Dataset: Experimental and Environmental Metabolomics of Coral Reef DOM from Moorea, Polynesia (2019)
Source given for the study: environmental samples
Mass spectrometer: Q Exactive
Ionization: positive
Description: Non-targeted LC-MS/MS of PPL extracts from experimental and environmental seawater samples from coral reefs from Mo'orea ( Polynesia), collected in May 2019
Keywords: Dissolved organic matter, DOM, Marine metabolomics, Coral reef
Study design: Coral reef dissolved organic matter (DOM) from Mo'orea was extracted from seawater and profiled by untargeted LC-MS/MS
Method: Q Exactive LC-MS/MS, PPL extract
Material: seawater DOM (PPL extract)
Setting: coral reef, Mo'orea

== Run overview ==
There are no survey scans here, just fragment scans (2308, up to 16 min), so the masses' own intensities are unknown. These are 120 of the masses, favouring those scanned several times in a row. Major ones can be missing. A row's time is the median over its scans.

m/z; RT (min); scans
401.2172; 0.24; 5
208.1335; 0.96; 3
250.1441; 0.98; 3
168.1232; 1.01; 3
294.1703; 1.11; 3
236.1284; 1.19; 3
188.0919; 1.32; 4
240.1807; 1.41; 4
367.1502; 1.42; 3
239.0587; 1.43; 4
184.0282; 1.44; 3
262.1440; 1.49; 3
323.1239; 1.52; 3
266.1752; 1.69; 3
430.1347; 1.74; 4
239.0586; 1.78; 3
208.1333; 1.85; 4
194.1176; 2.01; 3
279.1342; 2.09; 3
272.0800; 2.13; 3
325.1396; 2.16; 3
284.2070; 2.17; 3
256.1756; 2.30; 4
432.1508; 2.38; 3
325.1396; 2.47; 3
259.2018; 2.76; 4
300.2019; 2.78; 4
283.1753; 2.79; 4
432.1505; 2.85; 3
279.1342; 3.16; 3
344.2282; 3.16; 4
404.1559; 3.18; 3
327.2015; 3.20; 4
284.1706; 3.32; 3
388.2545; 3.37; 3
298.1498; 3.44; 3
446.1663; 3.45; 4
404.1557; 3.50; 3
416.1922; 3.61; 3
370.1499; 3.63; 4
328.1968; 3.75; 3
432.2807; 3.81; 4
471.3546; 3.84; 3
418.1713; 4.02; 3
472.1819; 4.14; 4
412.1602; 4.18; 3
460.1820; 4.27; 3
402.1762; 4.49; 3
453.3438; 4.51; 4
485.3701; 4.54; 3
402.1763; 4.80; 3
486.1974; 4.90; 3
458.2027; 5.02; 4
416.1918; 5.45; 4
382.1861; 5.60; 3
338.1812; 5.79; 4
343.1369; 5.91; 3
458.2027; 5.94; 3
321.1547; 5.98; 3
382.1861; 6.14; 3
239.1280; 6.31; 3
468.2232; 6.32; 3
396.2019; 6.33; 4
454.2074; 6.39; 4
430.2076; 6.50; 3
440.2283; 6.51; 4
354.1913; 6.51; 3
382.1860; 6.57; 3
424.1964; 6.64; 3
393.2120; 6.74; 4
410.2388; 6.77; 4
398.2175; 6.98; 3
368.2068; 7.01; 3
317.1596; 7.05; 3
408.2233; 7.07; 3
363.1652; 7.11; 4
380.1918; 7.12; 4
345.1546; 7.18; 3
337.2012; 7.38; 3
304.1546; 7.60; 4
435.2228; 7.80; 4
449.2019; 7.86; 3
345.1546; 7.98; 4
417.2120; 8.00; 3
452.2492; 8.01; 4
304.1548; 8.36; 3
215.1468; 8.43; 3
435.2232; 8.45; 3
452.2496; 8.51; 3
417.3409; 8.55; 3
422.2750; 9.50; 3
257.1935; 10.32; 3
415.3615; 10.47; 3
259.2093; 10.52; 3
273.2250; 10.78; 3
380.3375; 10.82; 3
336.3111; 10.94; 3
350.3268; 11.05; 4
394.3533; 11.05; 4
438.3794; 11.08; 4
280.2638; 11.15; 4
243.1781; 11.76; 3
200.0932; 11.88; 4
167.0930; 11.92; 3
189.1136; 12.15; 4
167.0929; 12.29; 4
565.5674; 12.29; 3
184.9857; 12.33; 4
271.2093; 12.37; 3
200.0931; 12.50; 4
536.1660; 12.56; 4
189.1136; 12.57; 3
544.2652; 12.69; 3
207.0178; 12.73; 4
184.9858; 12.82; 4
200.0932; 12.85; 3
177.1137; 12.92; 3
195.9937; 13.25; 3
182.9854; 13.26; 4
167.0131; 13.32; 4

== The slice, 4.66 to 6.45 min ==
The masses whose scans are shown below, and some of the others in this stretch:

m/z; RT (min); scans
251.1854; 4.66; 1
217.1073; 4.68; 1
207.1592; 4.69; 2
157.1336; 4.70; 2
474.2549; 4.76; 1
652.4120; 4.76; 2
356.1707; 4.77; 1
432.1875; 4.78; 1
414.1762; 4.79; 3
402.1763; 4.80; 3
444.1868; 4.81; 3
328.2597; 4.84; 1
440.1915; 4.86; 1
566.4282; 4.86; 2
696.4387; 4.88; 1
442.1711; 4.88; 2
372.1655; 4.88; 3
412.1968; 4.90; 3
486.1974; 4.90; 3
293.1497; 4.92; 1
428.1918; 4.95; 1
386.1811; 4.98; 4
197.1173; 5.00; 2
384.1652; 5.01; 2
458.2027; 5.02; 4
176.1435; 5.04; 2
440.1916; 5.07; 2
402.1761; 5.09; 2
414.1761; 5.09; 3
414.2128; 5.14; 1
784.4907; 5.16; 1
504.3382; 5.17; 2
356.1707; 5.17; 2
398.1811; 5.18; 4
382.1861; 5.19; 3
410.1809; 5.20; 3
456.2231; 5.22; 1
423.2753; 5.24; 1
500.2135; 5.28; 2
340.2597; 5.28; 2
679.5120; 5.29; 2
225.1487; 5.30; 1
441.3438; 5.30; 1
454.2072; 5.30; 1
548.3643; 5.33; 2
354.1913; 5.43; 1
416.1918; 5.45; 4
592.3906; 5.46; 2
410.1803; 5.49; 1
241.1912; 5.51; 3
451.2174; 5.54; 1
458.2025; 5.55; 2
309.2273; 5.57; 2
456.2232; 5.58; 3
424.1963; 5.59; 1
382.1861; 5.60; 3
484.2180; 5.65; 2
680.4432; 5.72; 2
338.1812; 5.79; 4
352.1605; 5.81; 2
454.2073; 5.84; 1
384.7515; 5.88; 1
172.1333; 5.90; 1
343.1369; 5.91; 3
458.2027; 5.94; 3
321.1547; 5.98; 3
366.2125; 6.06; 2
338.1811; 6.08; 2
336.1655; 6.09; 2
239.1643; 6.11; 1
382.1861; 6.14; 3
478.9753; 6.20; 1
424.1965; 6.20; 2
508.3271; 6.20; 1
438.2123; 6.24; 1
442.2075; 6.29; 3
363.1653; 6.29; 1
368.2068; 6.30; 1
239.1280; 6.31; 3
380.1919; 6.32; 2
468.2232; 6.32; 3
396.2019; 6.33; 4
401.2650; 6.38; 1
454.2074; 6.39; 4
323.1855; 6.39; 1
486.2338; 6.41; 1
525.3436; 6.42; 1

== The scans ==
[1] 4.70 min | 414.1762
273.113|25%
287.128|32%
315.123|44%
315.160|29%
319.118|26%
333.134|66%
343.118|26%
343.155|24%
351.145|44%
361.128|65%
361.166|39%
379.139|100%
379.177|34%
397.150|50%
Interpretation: Likely formula C19H24O9 ([M+NH4]+, ion C19H28NO9+). (p = 0.98)

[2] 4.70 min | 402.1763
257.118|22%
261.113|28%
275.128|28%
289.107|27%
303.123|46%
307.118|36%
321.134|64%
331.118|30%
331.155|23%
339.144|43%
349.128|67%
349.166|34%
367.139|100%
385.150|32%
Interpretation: Assigned ions: 367.139 C18H23O8+, 349.128 C18H21O7+. Likely formula C18H24O9 ([M+NH4]+, ion C18H28NO9+). (p = 0.98)

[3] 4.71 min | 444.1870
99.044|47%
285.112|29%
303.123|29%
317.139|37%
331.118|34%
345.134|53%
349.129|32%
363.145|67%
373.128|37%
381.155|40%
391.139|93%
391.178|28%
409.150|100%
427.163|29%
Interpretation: Fragment formulas: 409.150 C20H25O9+, 391.139 C20H23O8+. Likely formula C20H26O10 ([M+NH4]+, ion C20H30NO10+). (p = 0.98)

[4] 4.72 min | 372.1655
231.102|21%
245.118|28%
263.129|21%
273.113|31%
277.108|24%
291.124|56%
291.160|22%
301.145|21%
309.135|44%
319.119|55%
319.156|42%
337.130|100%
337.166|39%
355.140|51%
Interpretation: Fragment formulas: 337.130 C17H21O7+, 319.119 C17H19O6+, 309.135 C16H21O6+, 291.124 C16H19O5+, 273.113 C16H17O4+, 245.118 C15H17O3+. Likely formula C17H22O8 ([M+NH4]+, ion C17H26NO8+). (p = 0.97)

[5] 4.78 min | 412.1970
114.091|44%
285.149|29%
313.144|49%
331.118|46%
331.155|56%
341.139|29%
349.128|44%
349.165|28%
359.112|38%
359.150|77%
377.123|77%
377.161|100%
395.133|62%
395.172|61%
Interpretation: Peaks explained: 377.161 C20H25O7+, 359.150 C20H23O6+, 331.155 C19H23O5+. Ion formula C20H30NO8+; adduct and structure open. (p = 0.99)

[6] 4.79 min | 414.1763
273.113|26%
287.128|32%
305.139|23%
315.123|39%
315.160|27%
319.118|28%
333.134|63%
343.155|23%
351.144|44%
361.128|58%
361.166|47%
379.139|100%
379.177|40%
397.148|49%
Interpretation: Likely formula C19H24O9 ([M+NH4]+, ion C19H28NO9+). (p = 0.98)

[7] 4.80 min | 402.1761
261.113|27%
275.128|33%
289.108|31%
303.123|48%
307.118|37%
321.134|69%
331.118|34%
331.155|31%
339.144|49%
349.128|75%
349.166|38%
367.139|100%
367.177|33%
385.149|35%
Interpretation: Fragment formulas: 367.139 C18H23O8+, 349.128 C18H21O7+, 339.144 C17H23O7+, 321.134 C17H21O6+, 307.118 C16H19O6+, 303.123 C17H19O5+. Likely formula C18H24O9 ([M+NH4]+, ion C18H28NO9+). (p = 0.96)

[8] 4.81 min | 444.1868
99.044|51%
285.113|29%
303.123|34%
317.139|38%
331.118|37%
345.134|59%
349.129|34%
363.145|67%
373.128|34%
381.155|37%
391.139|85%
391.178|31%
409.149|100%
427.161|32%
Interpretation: Likely formula C20H26O10 ([M+NH4]+, ion C20H30NO10+). (p = 0.98)

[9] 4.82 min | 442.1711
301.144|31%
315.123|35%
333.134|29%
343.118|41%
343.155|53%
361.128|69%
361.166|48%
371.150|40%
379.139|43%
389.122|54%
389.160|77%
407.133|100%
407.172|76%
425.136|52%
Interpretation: Likely formula C20H24O10 ([M+NH4]+, ion C20H28NO10+). (p = 0.94)

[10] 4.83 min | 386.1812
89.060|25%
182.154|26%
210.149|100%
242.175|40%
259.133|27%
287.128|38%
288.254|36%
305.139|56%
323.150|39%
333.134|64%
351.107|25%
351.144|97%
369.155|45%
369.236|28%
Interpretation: Ion formula C18H28NO8+; adduct and structure open. (p = 1.00)

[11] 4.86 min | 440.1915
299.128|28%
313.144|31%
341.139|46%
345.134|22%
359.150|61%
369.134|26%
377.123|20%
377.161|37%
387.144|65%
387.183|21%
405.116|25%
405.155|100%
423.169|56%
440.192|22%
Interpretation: Likely formula C21H26O9 ([M+NH4]+, ion C21H30NO9+). (p = 0.97)

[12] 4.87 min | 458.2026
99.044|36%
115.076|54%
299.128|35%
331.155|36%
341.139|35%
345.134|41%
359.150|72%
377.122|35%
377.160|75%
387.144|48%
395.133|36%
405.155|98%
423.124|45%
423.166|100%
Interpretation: Assigned product ions: 423.166 C21H27O9+, 405.155 C21H25O8+, 377.160 C20H25O7+, 359.150 C20H23O6+. Likely formula C21H28O10 ([M+NH4]+, ion C21H32NO10+). (p = 0.97)

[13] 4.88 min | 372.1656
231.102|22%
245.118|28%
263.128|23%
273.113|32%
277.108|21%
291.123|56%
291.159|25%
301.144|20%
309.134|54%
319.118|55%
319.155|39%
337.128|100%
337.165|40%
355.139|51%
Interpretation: Likely formula C17H22O8 ([M+NH4]+, ion C17H26NO8+). (p = 0.96)

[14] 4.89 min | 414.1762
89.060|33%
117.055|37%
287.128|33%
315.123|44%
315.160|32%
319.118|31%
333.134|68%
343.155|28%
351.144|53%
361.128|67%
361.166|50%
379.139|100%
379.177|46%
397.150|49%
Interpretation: Likely formula C19H24O9 ([M+NH4]+, ion C19H28NO9+). (p = 0.97)

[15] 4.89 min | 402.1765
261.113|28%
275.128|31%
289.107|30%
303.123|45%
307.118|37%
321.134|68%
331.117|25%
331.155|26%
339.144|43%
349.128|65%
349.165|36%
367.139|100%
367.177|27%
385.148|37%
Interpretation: Assigned product ions: 367.139 C18H23O8+, 321.134 C17H21O6+. Likely formula C18H24O9 ([M+NH4]+, ion C18H28NO9+). (p = 0.95)

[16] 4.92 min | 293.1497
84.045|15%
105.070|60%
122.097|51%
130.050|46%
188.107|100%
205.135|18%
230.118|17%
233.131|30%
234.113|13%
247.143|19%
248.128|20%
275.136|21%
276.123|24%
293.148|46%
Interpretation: Ion formula C15H21N2O4+; adduct and structure open. (p = 1.00) Class: Carboxylic acids and derivatives.

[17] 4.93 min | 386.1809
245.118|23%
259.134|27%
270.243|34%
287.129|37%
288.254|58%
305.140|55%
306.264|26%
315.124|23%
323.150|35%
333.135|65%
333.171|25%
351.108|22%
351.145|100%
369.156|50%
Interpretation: Peaks explained: 369.156 C18H25O8+, 351.145 C18H23O7+, 333.135 C18H21O6+, 259.134 C16H19O3+. Likely formula C18H24O8 ([M+NH4]+, ion C18H28NO8+). (p = 0.96)

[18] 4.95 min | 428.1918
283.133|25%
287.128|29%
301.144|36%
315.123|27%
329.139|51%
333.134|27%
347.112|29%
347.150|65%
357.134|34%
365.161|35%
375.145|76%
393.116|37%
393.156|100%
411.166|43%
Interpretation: Likely formula C20H26O9 ([M+NH4]+, ion C20H30NO9+). (p = 0.99)

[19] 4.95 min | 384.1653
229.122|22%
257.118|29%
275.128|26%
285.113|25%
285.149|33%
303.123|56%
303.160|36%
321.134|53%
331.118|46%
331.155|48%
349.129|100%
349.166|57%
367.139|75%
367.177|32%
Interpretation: Fragment formulas: 367.139 C18H23O8+, 349.129 C18H21O7+. Likely formula C18H22O8 ([M+NH4]+, ion C18H26NO8+). (p = 0.98)

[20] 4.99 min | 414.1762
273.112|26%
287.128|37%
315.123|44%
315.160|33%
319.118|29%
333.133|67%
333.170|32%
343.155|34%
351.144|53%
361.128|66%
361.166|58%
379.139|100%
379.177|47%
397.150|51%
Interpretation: Likely formula C19H24O9 ([M+NH4]+, ion C19H28NO9+). (p = 0.97)

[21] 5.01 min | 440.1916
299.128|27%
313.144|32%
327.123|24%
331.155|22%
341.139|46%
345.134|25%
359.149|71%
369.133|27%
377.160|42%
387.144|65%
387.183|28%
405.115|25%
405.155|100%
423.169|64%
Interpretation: Fragment formulas: 405.155 C21H25O8+, 387.144 C21H23O7+, 377.160 C20H25O7+, 359.149 C20H23O6+, 341.139 C20H21O5+, 313.144 C19H21O4+. Likely formula C21H26O9 ([M+NH4]+, ion C21H30NO9+). (p = 0.97)

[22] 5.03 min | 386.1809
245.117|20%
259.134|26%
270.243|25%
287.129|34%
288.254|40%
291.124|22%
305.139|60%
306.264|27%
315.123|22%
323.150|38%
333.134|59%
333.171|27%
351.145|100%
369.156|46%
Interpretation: Likely formula C18H24O8 ([M+NH4]+, ion C18H28NO8+). (p = 0.98)

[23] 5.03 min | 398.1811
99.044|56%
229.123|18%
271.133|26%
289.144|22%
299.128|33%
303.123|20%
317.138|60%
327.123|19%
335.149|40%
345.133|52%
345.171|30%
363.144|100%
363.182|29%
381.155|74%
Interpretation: Likely formula C19H24O8 ([M+NH4]+, ion C19H28NO8+). (p = 0.98)

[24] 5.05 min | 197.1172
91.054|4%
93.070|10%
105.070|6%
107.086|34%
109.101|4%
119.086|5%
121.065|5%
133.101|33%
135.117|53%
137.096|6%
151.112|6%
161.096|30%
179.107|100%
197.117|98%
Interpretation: C11H16O3, seen as [M+H]+. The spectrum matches Loliolide, CC1(C)CC(O)CC2(C)OC(=O)C=C12 (MSI level 2). Compound class: Organoheterocyclic compounds / Benzofurans.

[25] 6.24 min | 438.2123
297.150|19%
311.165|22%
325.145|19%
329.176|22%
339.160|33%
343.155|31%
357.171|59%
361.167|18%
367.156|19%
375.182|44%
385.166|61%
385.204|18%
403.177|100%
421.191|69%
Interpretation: Likely formula C22H28O8 ([M+NH4]+, ion C22H32NO8+). (p = 0.96)

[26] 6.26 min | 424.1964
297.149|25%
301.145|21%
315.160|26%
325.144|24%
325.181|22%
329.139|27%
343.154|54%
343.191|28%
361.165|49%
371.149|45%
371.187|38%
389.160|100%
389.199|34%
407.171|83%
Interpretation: Likely formula C21H26O8 ([M+NH4]+, ion C21H30NO8+). (p = 0.95)

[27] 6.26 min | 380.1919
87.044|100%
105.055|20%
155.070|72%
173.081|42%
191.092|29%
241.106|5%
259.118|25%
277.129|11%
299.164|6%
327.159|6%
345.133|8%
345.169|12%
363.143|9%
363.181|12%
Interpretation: Assigned ions: 155.070 C8H11O3+, 87.044 C4H7O2+. [M+NH4]+ of C16H26O9, probably CC(O)CC(=O)OC(C)CC(=O)OC(C)CC(=O)OC(C)CC(=O)O. (p = 0.70). Class: Carboxylic acids and derivatives.
Ranked candidates for C16H26O9 [M+NH4]+:
- 0.70 CC(O)CC(=O)OC(C)CC(=O)OC(C)CC(=O)OC(C)CC(=O)O
- 0.30 something else

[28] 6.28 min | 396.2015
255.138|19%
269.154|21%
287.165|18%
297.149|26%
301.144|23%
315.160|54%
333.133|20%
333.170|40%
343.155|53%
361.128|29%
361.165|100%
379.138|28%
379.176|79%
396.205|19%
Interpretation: Assigned ions: 379.176 C20H27O7+, 361.165 C20H25O6+, 343.155 C20H23O5+, 315.160 C19H23O4+. Likely formula C20H26O7 ([M+NH4]+, ion C20H30NO7+). (p = 0.99)

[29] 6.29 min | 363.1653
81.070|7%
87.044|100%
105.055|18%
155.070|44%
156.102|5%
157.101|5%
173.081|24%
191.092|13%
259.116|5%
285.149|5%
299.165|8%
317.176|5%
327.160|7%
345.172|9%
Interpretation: Elutes with scan 27, and together they fit one molecule, C16H26O9, as [M+NH4]+ there and [M+H]+ here. So this ion is probably C16H27O9+.
Ranked candidates for C16H26O9 [M+H]+:
- 0.50 CC(O)CC(=O)OC(C)CC(=O)OC(C)CC(=O)OC(C)CC(=O)O
- 0.50 something else

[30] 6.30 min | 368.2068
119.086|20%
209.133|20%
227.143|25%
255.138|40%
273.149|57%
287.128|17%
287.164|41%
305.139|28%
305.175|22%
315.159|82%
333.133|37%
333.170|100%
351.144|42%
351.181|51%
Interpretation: Likely formula C19H26O6 ([M+NH4]+, ion C19H30NO6+). (p = 1.00)

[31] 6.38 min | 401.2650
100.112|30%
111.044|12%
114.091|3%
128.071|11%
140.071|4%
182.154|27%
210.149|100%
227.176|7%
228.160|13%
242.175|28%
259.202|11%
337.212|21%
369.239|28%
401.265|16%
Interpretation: Likely formula C20H36N2O6 ([M+H]+, ion C20H37N2O6+). (p = 1.00). Class: Fatty Acyls.
Ranked candidates for C20H36N2O6 [M+H]+:
- 0.24 COC(=O)CCCCC(=O)NCCCCCCNC(=O)CCCCC(=O)OC
- 0.03 O=C(O)CCCCCC(=O)NCCCCCCNC(=O)CCCCCC(=O)O
- 0.73 something else

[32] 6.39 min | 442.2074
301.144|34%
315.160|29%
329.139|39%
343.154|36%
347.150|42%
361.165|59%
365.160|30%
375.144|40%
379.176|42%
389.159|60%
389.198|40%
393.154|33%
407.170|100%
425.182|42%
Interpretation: Fragments: 425.182 C21H29O9+, 407.170 C21H27O8+, 389.159 C21H25O7+, 379.176 C20H27O7+, 361.165 C20H25O6+, 347.150 C19H23O6+. Likely formula C21H28O9 ([M+NH4]+, ion C21H32NO9+). (p = 0.99)

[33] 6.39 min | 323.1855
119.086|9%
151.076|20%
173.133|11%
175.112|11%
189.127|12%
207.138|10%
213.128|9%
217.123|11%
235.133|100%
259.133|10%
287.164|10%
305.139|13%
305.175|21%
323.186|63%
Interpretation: Peaks explained: 305.175 C18H25O4+, 235.133 C14H19O3+, 151.076 C9H11O2+. Ion formula C18H27O5+; adduct and structure open. (p = 1.00)

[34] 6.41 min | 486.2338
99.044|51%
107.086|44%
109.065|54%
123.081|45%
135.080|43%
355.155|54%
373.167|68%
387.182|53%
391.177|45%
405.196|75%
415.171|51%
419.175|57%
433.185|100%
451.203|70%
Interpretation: Likely formula C23H32O10 ([M+NH4]+, ion C23H36NO10+). (p = 0.94)

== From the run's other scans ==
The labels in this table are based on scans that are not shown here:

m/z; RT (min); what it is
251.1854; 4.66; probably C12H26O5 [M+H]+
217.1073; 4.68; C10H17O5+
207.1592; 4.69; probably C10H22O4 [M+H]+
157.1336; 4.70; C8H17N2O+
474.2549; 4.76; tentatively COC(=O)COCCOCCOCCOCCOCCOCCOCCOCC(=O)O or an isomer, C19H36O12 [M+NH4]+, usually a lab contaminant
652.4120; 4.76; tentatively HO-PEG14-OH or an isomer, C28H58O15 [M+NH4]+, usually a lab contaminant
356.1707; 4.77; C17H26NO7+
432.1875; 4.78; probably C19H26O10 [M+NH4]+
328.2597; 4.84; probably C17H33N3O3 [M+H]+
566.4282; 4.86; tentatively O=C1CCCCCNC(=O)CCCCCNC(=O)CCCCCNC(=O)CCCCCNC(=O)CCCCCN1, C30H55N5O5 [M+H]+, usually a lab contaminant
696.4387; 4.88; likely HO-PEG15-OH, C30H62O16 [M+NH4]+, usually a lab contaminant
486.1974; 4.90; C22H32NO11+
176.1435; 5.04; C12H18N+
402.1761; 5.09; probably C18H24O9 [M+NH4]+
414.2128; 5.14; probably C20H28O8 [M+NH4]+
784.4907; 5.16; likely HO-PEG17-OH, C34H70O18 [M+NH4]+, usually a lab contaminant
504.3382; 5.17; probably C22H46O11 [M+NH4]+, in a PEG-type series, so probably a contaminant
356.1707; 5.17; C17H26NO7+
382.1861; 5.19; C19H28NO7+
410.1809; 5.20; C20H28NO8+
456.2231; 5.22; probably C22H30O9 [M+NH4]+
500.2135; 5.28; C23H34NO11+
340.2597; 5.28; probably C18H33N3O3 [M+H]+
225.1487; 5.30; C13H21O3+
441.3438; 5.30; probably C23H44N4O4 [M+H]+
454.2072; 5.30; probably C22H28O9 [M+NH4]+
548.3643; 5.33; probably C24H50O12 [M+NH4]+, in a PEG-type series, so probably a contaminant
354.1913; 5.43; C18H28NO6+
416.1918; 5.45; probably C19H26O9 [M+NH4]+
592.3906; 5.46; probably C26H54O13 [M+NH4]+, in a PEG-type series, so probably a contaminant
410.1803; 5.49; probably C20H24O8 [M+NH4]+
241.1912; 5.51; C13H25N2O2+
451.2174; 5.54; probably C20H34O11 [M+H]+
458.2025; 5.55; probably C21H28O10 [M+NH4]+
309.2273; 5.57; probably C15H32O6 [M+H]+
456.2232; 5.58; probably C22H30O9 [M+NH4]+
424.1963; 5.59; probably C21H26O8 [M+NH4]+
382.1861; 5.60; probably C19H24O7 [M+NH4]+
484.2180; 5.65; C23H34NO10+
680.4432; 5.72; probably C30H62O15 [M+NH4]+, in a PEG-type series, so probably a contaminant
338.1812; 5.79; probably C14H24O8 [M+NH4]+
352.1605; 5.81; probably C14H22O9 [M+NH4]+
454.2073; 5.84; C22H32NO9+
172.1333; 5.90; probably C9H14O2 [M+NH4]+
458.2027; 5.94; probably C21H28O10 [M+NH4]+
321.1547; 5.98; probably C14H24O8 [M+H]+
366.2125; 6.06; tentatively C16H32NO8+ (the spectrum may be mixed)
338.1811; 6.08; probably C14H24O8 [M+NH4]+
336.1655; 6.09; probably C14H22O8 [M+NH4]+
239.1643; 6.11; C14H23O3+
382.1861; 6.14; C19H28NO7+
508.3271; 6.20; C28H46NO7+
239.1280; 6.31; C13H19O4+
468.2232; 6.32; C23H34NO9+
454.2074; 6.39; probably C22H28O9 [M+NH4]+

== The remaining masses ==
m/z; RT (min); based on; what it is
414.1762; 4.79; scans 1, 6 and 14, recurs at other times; probably C19H24O9 [M+NH4]+ (perhaps background, or a peak's tail)
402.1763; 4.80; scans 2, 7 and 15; probably C18H24O9 [M+NH4]+
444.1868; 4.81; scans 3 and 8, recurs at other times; probably C20H26O10 [M+NH4]+ (perhaps background, or a peak's tail)
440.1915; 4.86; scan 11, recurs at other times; probably C21H26O9 [M+NH4]+ (perhaps background, or a peak's tail)
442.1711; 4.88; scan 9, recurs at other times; probably C20H24O10 [M+NH4]+ (perhaps background, or a peak's tail)
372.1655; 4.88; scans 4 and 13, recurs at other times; probably C17H22O8 [M+NH4]+ (perhaps background, or a peak's tail)
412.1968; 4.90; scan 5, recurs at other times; C20H30NO8+ (perhaps background, or a peak's tail)
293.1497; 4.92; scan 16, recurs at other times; C15H21N2O4+ (perhaps background, or a peak's tail)
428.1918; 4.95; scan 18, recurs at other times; probably C20H26O9 [M+NH4]+ (perhaps background, or a peak's tail)
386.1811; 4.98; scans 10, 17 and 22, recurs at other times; probably C18H24O8 [M+NH4]+ (perhaps background, or a peak's tail)
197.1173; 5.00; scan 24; putatively Loliolide, C11H16O3 [M+H]+
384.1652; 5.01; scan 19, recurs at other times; probably C18H22O8 [M+NH4]+ (perhaps background, or a peak's tail)
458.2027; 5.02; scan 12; probably C21H28O10 [M+NH4]+
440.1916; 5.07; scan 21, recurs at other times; probably C21H26O9 [M+NH4]+ (perhaps background, or a peak's tail)
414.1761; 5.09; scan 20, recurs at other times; probably C19H24O9 [M+NH4]+ (perhaps background, or a peak's tail)
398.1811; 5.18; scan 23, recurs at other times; probably C19H24O8 [M+NH4]+ (perhaps background, or a peak's tail)
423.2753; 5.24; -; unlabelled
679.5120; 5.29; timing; probably [2M+H]+ of the molecule that gives 340.2597 (C18H33N3O3)
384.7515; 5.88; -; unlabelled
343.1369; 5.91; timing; probably [M+Na]+ of the molecule that gives 321.1547 (C14H24O8)
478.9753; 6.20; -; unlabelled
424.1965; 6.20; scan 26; probably C21H26O8 [M+NH4]+
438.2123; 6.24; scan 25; probably C22H28O8 [M+NH4]+
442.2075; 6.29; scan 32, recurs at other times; probably C21H28O9 [M+NH4]+ (perhaps background, or a peak's tail)
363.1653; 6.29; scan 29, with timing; probably [M+H]+ of the molecule that gives 380.1919 (C16H26O9)
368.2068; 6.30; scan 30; probably C19H26O6 [M+NH4]+
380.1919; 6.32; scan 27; likely CC(O)CC(=O)OC(C)CC(=O)OC(C)CC(=O)OC(C)CC(=O)O, C16H26O9 [M+NH4]+
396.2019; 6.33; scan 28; probably C20H26O7 [M+NH4]+
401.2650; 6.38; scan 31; probably C20H36N2O6 [M+H]+
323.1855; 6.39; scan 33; C18H27O5+
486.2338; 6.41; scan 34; probably C23H32O10 [M+NH4]+
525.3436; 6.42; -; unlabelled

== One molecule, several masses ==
- At 5.28 min, 2 masses probably come from one molecule, C18H33N3O3: 340.2597 [M+H]+ and 679.5120 [2M+H]+.
- At 5.98 min, 2 masses probably come from one molecule, C14H24O8: 321.1547 [M+H]+ and 343.1369 [M+Na]+.
- At 6.32 min, 2 masses probably come from one molecule, likely CC(O)CC(=O)OC(C)CC(=O)OC(C)CC(=O)OC(C)CC(=O)O (C16H26O9): 380.1919 [M+NH4]+ and 363.1653 [M+H]+.